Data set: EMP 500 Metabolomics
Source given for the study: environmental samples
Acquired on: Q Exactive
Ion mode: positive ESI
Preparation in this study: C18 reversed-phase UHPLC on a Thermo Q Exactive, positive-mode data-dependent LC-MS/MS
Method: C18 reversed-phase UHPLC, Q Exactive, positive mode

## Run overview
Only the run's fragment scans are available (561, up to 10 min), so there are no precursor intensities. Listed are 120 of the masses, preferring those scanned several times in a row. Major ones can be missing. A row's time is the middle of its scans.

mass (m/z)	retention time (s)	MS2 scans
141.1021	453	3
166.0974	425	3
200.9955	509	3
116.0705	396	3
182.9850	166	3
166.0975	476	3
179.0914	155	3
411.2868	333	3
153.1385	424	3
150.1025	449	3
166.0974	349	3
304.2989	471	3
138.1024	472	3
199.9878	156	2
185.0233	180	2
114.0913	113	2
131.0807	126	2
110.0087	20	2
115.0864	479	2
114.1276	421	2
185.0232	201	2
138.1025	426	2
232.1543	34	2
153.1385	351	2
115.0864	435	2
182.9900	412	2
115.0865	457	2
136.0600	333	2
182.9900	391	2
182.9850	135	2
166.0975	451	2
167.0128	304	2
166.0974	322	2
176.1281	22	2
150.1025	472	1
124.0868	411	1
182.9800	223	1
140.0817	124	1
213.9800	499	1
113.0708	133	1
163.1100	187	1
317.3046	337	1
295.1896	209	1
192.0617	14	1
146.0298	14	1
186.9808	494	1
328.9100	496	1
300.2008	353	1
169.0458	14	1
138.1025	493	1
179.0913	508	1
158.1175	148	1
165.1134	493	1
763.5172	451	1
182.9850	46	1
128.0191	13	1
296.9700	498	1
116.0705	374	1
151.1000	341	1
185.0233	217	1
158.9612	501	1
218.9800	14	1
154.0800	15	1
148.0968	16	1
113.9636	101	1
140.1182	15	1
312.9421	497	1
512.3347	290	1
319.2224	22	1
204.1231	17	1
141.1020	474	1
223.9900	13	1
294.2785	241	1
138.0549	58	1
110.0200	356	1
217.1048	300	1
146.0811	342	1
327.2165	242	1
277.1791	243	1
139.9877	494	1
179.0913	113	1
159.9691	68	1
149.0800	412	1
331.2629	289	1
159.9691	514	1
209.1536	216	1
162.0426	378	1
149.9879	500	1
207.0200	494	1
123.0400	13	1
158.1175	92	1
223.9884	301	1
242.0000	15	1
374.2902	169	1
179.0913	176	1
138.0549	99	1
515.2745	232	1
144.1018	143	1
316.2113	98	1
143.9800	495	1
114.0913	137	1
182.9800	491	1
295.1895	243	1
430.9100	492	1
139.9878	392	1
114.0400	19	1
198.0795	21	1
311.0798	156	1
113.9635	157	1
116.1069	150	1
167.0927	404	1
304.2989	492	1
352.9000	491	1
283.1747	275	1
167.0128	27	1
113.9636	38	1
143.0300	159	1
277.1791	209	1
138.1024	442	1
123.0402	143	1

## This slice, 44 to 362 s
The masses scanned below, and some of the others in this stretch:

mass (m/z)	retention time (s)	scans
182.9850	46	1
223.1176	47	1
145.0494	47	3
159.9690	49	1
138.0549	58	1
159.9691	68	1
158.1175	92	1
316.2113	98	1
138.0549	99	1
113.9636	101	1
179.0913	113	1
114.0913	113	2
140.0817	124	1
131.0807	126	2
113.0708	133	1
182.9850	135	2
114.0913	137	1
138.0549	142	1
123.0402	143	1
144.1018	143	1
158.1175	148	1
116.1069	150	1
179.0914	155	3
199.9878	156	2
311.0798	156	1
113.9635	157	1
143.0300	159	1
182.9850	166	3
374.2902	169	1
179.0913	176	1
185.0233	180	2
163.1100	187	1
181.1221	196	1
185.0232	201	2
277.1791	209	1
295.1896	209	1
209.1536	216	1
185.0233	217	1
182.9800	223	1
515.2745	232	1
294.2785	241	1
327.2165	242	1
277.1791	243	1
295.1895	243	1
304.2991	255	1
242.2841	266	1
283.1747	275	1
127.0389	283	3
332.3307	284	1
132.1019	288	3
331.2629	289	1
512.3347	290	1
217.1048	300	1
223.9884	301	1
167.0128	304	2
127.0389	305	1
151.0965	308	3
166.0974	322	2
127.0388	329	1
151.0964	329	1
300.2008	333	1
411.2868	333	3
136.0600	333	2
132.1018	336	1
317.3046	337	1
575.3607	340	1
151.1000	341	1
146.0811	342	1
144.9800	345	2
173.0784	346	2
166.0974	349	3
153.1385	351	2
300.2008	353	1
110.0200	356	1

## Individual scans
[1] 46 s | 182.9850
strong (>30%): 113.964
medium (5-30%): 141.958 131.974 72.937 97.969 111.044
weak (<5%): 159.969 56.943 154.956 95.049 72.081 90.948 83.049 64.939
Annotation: Reads as inorganic or metal-containing ion. (p = 0.80)

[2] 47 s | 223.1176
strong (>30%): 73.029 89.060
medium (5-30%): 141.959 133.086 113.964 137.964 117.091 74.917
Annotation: [M+H]+ of C9H18O6; a weak lead is 2-[2-[2-(2-hydroxyethoxy)ethoxy]ethoxy]ethyl formate, O=COCCOCCOCCOCCO or something close to it. (p = 0.52). Class: Carboxylic acids and derivatives.
Peak formulas, by exact mass:
  73.029 C3H5O2+
  89.060 C4H9O2+
  117.091 C6H13O2+
  133.086 C6H13O3+ loss of C3H6O3
Ranked candidates for C9H18O6 [M+H]+:
  2-[2-[2-(2-hydroxyethoxy)ethoxy]ethoxy]ethyl formate, O=COCCOCCOCCOCCO, p=0.43
  something else, p=0.57

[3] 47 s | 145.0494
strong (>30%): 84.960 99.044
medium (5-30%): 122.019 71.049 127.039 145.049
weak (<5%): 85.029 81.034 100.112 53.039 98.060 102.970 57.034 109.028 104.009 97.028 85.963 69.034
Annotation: Ion formula probably C6H9O4+. Much of the strong signal is not assigned to this ion.

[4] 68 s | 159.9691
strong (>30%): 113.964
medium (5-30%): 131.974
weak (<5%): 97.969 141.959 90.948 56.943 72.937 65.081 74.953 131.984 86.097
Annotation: Reads as inorganic or metal-containing ion. (p = 0.80)

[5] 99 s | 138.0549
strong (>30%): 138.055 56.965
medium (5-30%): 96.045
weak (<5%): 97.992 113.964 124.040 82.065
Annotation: Ion formula probably C7H8NO2+.

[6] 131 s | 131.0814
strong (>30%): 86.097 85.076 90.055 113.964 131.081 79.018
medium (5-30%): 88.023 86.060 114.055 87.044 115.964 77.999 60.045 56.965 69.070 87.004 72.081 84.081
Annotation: Composition C5H11N2O2+; not identified further. Another ion of the same compound would help confirm this. Much of the strong signal is not assigned to this ion.

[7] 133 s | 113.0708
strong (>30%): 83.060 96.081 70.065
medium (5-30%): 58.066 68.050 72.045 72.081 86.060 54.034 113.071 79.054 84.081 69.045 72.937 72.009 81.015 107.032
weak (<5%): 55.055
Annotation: C5H9N2O+; most likely C5H8N2O as [M+H]+. No structure assigned. (p = 0.81).
Peak formulas, by exact mass:
  54.034 C3H4N+ loss of C2H5NO
  55.055 C4H7+ loss of CH2N2O
  58.066 C3H8N+ loss of C2HNO
  68.050 C4H6N+ loss of CH3NO
  69.045 C3H5N2+ loss of C2H4O
  70.065 C4H8N+ loss of HNCO
  72.045 C3H6NO+ loss of C2H3N
  83.060 C4H7N2+ loss of CH2O
  86.060 C4H8NO+ loss of HCN
  113.071 C5H9N2O+ (precursor)

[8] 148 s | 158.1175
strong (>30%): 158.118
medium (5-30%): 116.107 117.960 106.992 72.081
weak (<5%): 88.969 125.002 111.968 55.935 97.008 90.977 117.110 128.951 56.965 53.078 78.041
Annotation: C8H16NO2+; most likely C8H15NO2 as [M+H]+. No structure assigned.

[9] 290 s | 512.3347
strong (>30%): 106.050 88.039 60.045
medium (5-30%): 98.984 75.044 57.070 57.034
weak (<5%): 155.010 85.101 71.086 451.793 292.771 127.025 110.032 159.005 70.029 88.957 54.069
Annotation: Probably LPS O-18:0, C24H50NO8P, as [M+H]+. (p = 0.74).
Peak formulas, by exact mass:
  57.034 C3H5O+
  57.070 C4H9+
  60.045 C2H6NO+
  75.044 C3H7O2+
  88.039 C3H6NO2+
  98.984 H4O4P+
  106.050 C3H8NO3+
  155.010 C3H8O5P+

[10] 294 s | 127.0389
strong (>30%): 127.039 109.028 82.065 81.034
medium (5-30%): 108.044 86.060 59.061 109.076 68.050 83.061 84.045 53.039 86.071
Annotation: Composition C6H7O3+; not identified further. (p = 1.00).
Peak formulas, by exact mass:
  53.039 C4H5+ loss of C2H2O3
  81.034 C5H5O+ loss of CH2O2
  109.028 C6H5O2+ loss of H2O
  127.039 C6H7O3+ (precursor)

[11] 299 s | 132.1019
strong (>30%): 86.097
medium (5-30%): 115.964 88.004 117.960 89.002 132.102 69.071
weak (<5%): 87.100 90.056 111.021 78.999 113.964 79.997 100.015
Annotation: C6H14NO2+; most likely C6H13NO2 as [M+H]+. No structure assigned. (p = 0.97). Class: Carboxylic acids and derivatives.
Peak formulas, by exact mass:
  69.071 C5H9+ loss of CH5NO2
  86.097 C5H12N+ loss of CH2O2
  132.102 C6H14NO2+ (precursor)
Ranked candidates for C6H13NO2 [M+H]+:
  Leucine, CC(C)CC(N)C(=O)O, p=0.13
  Isoleucine, CCC(C)C(N)C(=O)O, p=0.06
  Norleucine, CCCCC(N)C(=O)O, p=0.04
  something else, p=0.77

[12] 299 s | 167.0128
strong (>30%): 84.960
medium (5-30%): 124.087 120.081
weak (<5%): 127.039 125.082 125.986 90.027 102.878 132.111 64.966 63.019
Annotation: Likely calcium adduct ion: CaC5H7N2O2+. A better scan would help confirm this. (p = 0.87)

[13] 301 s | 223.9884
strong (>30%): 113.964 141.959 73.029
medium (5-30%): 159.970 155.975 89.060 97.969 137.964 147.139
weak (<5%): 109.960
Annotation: Reads as inorganic or metal-containing ion. (p = 0.80)

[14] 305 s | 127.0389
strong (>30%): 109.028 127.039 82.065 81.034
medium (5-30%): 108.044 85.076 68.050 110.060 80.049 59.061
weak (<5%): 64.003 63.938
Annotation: Mass differences fit H2O to 109.028, CH2O2 to 81.034.

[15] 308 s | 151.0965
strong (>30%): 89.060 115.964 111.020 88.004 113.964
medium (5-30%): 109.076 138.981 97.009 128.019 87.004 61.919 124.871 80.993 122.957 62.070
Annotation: [M+H]+ of C6H14O4, probably Triethylene glycol, OCCOCCOCCO. Much of the strong signal is not assigned to this ion.

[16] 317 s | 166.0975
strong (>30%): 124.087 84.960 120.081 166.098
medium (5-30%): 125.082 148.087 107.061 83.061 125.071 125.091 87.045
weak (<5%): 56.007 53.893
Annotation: C8H12N3O+; most likely C8H11N3O as [M+H]+. No structure assigned.

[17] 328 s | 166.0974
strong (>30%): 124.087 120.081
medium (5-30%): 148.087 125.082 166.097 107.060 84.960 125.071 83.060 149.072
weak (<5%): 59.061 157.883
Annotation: C8H12N3O+; most likely C8H11N3O as [M+H]+. No structure assigned. (p = 0.83).
Peak formulas, by exact mass:
  59.061 C2H7N2+
  83.060 C4H7N2+ loss of C4H5NO
  107.060 C6H7N2+ loss of C2H5NO
  124.087 C6H10N3+ loss of C2H2O
  125.071 C6H9N2O+ loss of C2H3N
  148.087 C8H10N3+ loss of H2O
  149.072 C8H9N2O+ loss of NH3
  166.097 C8H12N3O+ (precursor)
Ranked candidates for C8H11N3O [M+H]+:
  N-(2,5-dimethylpyrimidin-4-yl)acetamide, CC(=O)Nc1nc(C)ncc1C (in silico), p=0.09
  CC(=O)Nc1cnc(C)nc1C (in silico), p=0.04
  CC(=O)Nc1nc(C)cnc1C (in silico), p=0.04
  something else, p=0.83

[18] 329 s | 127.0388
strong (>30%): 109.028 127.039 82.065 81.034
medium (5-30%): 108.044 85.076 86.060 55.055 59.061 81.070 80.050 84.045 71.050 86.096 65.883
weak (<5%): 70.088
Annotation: Composition C6H7O3+; not identified further. (p = 1.00).
Peak formulas, by exact mass:
  55.055 C4H7+ loss of C2O3
  71.050 C4H7O+ loss of C2O2
  81.034 C5H5O+ loss of CH2O2
  109.028 C6H5O2+ loss of H2O
  127.039 C6H7O3+ (precursor)

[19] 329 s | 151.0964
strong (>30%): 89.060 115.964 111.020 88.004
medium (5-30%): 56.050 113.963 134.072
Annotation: [M+H]+ of C6H14O4, probably Triethylene glycol, OCCOCCOCCO. Much of the strong signal is not assigned to this ion.

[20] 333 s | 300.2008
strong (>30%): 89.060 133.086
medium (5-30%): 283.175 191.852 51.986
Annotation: [M+NH4]+ of C12H26O7; a weak lead is Hexaethylene glycol, OCCOCCOCCOCCOCCOCCO or something close to it. (p = 0.52).
Peak formulas, by exact mass:
  89.060 C4H9O2+
  133.086 C6H13O3+
  283.175 C12H27O7+ loss of NH3
Ranked candidates for C12H26O7 [M+NH4]+:
  Hexaethylene glycol, OCCOCCOCCOCCOCCOCCO, p=0.49
  something else, p=0.51

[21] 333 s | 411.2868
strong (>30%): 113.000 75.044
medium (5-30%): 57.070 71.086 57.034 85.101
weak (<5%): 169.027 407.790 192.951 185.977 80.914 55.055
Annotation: [M+H]+ of C20H43O6P; a weak lead is mlpa(O-16:0), CCCCCCCCCCCCCCCCOCC(O)COP(=O)(O)OC or something close to it. (p = 0.64). Class: Glycerophospholipids.
Peak formulas, by exact mass:
  57.034 C3H5O+
  57.070 C4H9+
  71.086 C5H11+
  75.044 C3H7O2+
  85.101 C6H13+
  113.000 CH6O4P+

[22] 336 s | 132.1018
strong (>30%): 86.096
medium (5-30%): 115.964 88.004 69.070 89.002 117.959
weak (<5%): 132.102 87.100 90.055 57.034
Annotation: C6H14NO2+; most likely C6H13NO2 as [M+H]+. No structure assigned. (p = 0.98).
Peak formulas, by exact mass:
  69.070 C5H9+ loss of CH5NO2
  86.096 C5H12N+ loss of CH2O2
  132.102 C6H14NO2+ (precursor)
Ranked candidates for C6H13NO2 [M+H]+:
  Leucine, CC(C)CC(N)C(=O)O, p=0.13
  Isoleucine, CCC(C)C(N)C(=O)O, p=0.06
  Norleucine, CCCCC(N)C(=O)O, p=0.04
  something else, p=0.77

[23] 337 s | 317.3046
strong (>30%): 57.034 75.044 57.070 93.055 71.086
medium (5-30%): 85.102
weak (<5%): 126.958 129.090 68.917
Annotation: [M+H]+ of C19H40O3. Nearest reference: MG O-16:0; the fit is partial.
Peak formulas, by exact mass:
  57.034 C3H5O+
  57.070 C4H9+
  71.086 C5H11+
  75.044 C3H7O2+
  85.102 C6H13+
  93.055 C3H9O3+

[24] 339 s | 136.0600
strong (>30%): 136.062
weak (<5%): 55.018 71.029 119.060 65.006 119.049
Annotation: Ion formula probably C4H10NO4+.

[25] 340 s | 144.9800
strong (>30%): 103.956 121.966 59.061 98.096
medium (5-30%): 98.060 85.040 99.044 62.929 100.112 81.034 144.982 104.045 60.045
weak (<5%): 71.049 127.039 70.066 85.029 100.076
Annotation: Reads as inorganic or metal-containing ion. A better scan would help confirm this. (p = 0.78)

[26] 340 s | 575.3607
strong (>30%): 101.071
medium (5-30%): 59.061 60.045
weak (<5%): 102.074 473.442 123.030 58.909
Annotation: By mass alone: 101.071 C4H9N2O+, 60.045 C2H6NO+, 59.061 C2H7N2+.

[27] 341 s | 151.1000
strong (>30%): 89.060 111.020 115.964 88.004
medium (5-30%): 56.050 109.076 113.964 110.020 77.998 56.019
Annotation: By mass alone: 56.050 C3H6N+.

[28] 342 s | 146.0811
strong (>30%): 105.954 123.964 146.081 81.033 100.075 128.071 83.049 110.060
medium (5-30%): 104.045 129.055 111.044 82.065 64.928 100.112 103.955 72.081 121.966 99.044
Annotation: Ion formula probably C6H12NO3+. (p = 0.58).
Peak formulas, by exact mass:
  72.081 C4H10N+ loss of C2H2O3
  81.033 C5H5O+
  82.065 C5H8N+ loss of CH2O2 + H2O
  83.049 C5H7O+ loss of CH5NO2
  99.044 C5H7O2+ loss of CH5NO
  100.075 C5H10NO+ loss of CH2O2
  110.060 C6H8NO+ loss of 2 H2O
  111.044 C6H7O2+ loss of H2O + NH3
  128.071 C6H10NO2+ loss of H2O
  129.055 C6H9O3+ loss of NH3
  146.081 C6H12NO3+ (precursor)

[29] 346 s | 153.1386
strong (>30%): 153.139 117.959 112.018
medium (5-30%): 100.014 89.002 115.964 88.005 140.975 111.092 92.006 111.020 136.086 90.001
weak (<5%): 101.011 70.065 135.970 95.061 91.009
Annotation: Ion formula probably C9H17N2+. A better scan would help confirm this. Much of the strong signal is not assigned to this ion.

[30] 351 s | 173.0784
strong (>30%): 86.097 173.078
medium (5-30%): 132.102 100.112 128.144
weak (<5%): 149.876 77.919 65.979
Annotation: No annotation.

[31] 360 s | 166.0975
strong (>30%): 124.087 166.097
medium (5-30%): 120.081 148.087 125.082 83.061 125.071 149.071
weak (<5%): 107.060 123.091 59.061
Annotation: C8H12N3O+; most likely C8H11N3O as [M+H]+. No structure assigned. (p = 0.87).
Peak formulas, by exact mass:
  83.061 C4H7N2+ loss of C4H5NO
  107.060 C6H7N2+ loss of C2H5NO
  123.091 C7H11N2+ loss of HNCO
  124.087 C6H10N3+ loss of C2H2O
  125.071 C6H9N2O+ loss of C2H3N
  148.087 C8H10N3+ loss of H2O
  149.071 C8H9N2O+ loss of NH3
  166.097 C8H12N3O+ (precursor)
Ranked candidates for C8H11N3O [M+H]+:
  N-(2,5-dimethylpyrimidin-4-yl)acetamide, CC(=O)Nc1nc(C)ncc1C (in silico), p=0.09
  CC(=O)Nc1cnc(C)nc1C (in silico), p=0.04
  CC(=O)Nc1nc(C)cnc1C (in silico), p=0.04
  something else, p=0.83

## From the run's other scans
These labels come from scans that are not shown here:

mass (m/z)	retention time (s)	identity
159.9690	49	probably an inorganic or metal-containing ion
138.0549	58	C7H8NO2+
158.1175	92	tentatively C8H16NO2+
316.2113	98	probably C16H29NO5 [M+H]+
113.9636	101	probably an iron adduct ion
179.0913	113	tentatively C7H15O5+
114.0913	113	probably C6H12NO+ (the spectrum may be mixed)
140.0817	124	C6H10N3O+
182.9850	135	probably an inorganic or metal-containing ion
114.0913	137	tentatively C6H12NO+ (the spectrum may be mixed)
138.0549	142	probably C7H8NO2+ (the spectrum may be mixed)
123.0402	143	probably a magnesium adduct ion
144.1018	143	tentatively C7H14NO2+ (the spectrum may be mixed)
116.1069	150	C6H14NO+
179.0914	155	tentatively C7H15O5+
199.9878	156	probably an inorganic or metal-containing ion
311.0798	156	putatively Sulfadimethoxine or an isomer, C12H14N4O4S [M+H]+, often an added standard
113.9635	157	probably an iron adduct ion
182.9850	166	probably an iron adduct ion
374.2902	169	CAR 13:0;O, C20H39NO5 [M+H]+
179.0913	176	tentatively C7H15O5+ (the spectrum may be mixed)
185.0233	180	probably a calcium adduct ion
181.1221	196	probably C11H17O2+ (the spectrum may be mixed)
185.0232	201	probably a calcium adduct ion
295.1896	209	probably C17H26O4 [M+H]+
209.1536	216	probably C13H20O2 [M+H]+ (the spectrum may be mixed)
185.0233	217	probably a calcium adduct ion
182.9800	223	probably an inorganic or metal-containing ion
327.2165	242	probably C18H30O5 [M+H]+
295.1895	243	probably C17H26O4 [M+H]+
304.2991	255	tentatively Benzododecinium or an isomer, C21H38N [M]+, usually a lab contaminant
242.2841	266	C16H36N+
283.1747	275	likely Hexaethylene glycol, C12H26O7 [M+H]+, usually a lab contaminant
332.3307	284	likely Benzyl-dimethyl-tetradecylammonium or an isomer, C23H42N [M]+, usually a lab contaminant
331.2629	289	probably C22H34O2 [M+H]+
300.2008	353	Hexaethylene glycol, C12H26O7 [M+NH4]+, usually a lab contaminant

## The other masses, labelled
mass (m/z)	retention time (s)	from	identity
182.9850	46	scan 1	probably an inorganic or metal-containing ion
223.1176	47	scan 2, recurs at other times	tentatively 2-[2-[2-(2-hydroxyethoxy)ethoxy]ethoxy]ethyl formate or an isomer, C9H18O6 [M+H]+, usually a lab contaminant (perhaps background, or a peak's tail)
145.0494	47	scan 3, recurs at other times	tentatively C6H9O4+ (the spectrum may be mixed) (perhaps background, or a peak's tail)
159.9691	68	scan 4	probably an inorganic or metal-containing ion
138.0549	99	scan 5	tentatively C7H8NO2+
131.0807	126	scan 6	probably C5H11N2O2+ (the spectrum may be mixed)
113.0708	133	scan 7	probably C5H8N2O [M+H]+
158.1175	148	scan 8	probably C8H15NO2 [M+H]+
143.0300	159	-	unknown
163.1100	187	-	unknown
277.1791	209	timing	probably [M+H-H2O]+ of the molecule that gives 295.1896 (C17H26O4)
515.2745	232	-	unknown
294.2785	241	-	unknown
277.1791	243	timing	probably [M+H-H2O]+ of the molecule that gives 295.1895 (C17H26O4)
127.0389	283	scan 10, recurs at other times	C6H7O3+ (perhaps background, or a peak's tail)
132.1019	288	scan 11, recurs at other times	probably C6H13NO2 [M+H]+ (perhaps background, or a peak's tail)
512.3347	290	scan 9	likely LPS O-18:0, C24H50NO8P [M+H]+
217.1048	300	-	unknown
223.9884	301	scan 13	probably an inorganic or metal-containing ion
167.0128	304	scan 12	probably a calcium adduct ion
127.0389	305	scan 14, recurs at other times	unknown (perhaps background, or a peak's tail)
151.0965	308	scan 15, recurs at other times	likely Triethylene glycol, C6H14O4 [M+H]+ (the spectrum may be mixed), usually a lab contaminant (perhaps background, or a peak's tail)
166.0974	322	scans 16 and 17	probably C8H11N3O [M+H]+
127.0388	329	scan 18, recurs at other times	C6H7O3+ (perhaps background, or a peak's tail)
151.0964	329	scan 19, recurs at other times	likely Triethylene glycol, C6H14O4 [M+H]+ (the spectrum may be mixed), usually a lab contaminant (perhaps background, or a peak's tail)
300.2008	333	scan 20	tentatively Hexaethylene glycol or an isomer, C12H26O7 [M+NH4]+, usually a lab contaminant
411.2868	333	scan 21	tentatively mlpa(O-16:0) or an isomer, C20H43O6P [M+H]+
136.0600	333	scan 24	tentatively C4H10NO4+
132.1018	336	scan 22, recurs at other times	probably C6H13NO2 [M+H]+ (perhaps background, or a peak's tail)
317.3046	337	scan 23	tentatively MG O-16:0 or an isomer, C19H40O3 [M+H]+
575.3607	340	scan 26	unknown
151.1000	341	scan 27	unknown
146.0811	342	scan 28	tentatively C6H12NO3+
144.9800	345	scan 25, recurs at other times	probably an inorganic or metal-containing ion (perhaps background, or a peak's tail)
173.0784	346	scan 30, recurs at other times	unknown (perhaps background, or a peak's tail)
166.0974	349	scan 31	probably C8H11N3O [M+H]+
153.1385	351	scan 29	tentatively C9H17N2+ (the spectrum may be mixed)
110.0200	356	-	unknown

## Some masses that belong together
- At 209 s, 2 masses probably come from one molecule, C17H26O4: 295.1896 [M+H]+ and 277.1791 [M+H-H2O]+.
- At 243 s, 2 masses probably come from one molecule, C17H26O4: 295.1895 [M+H]+ and 277.1791 [M+H-H2O]+.